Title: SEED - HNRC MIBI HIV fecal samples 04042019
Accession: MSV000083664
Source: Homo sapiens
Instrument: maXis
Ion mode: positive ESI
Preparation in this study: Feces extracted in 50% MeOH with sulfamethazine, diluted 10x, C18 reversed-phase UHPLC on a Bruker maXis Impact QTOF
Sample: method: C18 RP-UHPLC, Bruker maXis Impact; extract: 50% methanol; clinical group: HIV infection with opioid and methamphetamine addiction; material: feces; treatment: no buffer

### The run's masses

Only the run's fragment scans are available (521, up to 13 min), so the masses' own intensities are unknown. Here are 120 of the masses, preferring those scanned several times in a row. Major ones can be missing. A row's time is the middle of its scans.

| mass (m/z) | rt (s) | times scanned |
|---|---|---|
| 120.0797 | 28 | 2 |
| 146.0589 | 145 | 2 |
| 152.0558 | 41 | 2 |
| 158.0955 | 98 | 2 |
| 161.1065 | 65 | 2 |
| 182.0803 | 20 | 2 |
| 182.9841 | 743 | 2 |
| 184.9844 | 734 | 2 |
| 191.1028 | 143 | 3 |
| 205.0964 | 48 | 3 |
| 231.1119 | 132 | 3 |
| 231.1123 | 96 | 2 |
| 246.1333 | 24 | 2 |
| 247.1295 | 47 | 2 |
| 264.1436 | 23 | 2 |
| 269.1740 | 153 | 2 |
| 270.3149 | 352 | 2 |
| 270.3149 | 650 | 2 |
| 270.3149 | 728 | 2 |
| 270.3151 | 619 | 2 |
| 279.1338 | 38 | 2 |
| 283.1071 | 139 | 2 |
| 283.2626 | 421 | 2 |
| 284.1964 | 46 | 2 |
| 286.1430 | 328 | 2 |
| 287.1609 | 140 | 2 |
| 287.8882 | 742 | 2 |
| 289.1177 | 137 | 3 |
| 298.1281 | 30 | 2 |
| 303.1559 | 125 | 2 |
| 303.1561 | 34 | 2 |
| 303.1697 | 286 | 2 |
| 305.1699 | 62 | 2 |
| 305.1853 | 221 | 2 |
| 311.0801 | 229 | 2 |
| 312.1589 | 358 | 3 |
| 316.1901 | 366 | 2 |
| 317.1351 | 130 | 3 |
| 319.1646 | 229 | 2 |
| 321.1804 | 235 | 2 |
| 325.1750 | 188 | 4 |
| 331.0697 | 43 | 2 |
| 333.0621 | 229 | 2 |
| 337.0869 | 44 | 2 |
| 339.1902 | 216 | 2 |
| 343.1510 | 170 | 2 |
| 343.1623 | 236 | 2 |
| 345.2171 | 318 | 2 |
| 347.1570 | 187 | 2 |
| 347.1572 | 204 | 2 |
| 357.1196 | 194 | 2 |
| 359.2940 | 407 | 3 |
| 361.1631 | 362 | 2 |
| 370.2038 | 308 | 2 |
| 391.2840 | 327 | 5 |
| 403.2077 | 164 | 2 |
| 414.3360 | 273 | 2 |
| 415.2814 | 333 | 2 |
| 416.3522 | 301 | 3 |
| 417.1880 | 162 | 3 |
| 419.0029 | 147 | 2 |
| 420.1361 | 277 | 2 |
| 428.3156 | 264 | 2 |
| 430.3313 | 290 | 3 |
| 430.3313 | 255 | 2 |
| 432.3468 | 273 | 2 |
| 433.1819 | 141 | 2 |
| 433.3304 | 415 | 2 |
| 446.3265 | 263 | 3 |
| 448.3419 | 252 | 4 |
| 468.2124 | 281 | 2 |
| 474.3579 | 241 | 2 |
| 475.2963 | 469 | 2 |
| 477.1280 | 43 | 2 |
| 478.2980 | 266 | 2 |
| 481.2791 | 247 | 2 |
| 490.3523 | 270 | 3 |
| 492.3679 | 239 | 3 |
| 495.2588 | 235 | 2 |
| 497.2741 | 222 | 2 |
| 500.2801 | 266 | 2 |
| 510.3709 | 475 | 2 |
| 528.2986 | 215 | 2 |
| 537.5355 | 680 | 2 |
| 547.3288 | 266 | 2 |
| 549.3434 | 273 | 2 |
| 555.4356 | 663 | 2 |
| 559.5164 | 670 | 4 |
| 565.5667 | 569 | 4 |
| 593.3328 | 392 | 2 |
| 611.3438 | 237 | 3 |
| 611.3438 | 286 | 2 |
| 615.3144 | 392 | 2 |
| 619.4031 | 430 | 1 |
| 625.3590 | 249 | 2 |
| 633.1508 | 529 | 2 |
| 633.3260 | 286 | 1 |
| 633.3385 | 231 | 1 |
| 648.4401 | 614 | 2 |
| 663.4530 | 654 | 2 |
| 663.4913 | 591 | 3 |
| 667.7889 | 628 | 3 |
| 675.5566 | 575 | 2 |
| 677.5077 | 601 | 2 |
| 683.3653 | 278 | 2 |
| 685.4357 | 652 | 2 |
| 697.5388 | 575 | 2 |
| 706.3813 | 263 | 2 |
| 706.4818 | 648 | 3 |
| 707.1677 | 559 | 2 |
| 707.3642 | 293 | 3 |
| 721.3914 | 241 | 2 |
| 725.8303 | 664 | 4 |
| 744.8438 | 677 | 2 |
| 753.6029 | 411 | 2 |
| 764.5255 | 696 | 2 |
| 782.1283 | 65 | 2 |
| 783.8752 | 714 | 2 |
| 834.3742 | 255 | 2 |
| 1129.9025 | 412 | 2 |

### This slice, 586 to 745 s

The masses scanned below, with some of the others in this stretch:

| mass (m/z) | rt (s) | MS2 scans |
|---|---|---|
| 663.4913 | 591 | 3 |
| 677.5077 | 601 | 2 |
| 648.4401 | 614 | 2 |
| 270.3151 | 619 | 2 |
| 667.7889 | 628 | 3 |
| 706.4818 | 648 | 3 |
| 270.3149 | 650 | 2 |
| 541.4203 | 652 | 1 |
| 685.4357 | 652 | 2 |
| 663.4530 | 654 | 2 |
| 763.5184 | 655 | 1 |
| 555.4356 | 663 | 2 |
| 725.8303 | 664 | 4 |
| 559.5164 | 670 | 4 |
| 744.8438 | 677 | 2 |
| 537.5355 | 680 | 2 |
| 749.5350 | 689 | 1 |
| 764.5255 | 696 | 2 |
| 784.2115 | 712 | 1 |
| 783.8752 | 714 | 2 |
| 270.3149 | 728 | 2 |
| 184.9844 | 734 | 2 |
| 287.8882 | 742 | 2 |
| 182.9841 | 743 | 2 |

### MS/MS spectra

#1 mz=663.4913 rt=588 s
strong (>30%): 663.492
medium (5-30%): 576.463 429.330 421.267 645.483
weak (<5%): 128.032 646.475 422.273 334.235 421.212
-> Likely formula C36H68N2O7 ([M+Na]+, ion C36H68N2NaO7+). Likely class: Carboxylic acids and derivatives.
Peak assignments: 421.267 C21H38N2NaO5+ | 576.463 C35H62NO5+ | 645.483 C36H66N2NaO6+ loss of H2O | 663.492 C36H68N2NaO7+ precursor
Structure candidates for C36H68N2O7 [M+Na]+, most likely first: 21% CC(C)CCCCCCCCCCCC(=O)OC(CCCCCCCCCCC(C)C)CC(=O)NCC(=O)NC(CO)C(=O)O | 6% Topostin D (D640), CCCCCCCCCCCCCC(CC(=O)NCC(=O)NC(CO)C(=O)O)OC(=O)CCCCCCCCCCCC(C)C | 5% CCCCCCCCCCCCC(=O)OC(CCCCCCCCC)CCCCCCCC(=O)NCC(=O)NC(CO)C(=O)O | 4% CC(C)CCCCCCCCCCCC(CC(=O)NCC(=O)NC(CO)C(=O)O)OC(=O)CCCCCCCCCCC(C)C (in silico) | 4% CCCCCCCCCCCCCC(=O)OC(CCCCCCCC)CCCCCCCC(=O)NCC(=O)NC(CO)C(=O)O | 60% something else

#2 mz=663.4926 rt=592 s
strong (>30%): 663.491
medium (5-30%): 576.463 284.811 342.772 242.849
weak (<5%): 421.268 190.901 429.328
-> Ion formula C36H68N2NaO7+; adduct and structure open. This scan alone may not settle the call.

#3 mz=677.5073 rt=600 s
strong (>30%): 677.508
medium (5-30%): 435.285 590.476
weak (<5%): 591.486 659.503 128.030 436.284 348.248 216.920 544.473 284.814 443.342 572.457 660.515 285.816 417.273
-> Likely formula C37H70N2O7 ([M+Na]+, ion C37H70N2NaO7+).

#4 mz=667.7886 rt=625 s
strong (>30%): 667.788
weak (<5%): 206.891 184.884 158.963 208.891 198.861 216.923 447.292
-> Reads as inorganic or metal-containing ion. This scan alone may not settle the call.

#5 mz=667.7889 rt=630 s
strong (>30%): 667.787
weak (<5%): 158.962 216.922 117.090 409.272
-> Reads as inorganic or metal-containing ion. This scan alone may not settle the call.

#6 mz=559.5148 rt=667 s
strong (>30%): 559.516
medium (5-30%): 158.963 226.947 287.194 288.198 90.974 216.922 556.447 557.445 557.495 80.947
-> Reads as inorganic or metal-containing ion. This scan alone may not settle the call.

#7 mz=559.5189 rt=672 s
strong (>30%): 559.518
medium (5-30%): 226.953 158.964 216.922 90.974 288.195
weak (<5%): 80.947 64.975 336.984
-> Reads as inorganic or metal-containing ion.

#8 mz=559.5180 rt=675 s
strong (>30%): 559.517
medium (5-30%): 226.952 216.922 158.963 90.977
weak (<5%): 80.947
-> Ion formula C34H68N2NaO2+; adduct and structure open. Another ion of the same compound would help confirm this.

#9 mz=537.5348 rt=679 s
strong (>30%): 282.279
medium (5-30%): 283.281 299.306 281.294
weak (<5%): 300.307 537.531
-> Tentatively N-[2-(hexadecanoylamino)ethyl]hexadecanamide, CCCCCCCCCCCCCCCC(=O)NCCNC(=O)CCCCCCCCCCCCCCC or a related isomer (C34H68N2O2, [M+H]+). Likely class: Fatty Acyls.
Peak assignments: 281.294 C18H37N2+ | 282.279 C18H36NO+ | 299.306 C18H39N2O+ | 537.531 C34H69N2O2+ precursor

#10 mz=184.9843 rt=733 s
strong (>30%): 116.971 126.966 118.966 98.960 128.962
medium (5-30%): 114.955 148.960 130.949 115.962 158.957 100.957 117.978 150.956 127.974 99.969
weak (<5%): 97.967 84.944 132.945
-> Reads as inorganic or metal-containing ion.

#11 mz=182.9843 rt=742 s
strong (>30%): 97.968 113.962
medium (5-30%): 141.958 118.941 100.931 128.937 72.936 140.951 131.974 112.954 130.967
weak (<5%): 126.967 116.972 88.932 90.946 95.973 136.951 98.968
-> Reads as inorganic or metal-containing ion.

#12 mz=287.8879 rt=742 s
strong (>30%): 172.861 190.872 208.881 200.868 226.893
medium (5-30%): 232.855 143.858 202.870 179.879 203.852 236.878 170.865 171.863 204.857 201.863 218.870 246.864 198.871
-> Reads as inorganic or metal-containing ion.

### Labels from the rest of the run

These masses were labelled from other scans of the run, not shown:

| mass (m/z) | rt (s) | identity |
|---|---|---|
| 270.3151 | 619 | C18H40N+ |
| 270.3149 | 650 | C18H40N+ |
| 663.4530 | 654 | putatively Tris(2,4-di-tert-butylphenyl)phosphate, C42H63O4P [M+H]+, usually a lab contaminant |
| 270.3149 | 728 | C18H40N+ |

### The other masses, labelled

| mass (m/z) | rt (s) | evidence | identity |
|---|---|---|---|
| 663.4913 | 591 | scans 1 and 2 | probably C36H68N2O7 [M+Na]+ |
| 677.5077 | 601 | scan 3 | probably C37H70N2O7 [M+Na]+ |
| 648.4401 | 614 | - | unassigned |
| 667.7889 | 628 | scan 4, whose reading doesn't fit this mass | unassigned |
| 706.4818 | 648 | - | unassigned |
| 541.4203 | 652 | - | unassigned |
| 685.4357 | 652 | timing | probably [M+Na]+ of the molecule that gives 663.4530 (putatively Tris(2,4-di-tert-butylphenyl)phosphate), usually a lab contaminant |
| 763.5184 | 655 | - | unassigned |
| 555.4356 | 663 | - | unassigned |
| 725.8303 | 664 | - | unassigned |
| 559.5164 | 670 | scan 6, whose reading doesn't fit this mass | unassigned |
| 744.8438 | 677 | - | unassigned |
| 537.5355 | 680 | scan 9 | tentatively N-[2-(hexadecanoylamino)ethyl]hexadecanamide or an isomer, C34H68N2O2 [M+H]+, usually a lab contaminant |
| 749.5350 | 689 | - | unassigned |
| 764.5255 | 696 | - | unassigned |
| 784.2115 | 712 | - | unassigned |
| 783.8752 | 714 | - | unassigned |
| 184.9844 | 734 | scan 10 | probably an inorganic or metal-containing ion |
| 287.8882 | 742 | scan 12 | probably an inorganic or metal-containing ion |
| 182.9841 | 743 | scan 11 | probably an inorganic or metal-containing ion |

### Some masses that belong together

- At 654 s, 2 masses probably come from one molecule, putatively Tris(2,4-di-tert-butylphenyl)phosphate (C42H63O4P), usually a lab contaminant: 663.4530 [M+H]+ and 685.4357 [M+Na]+.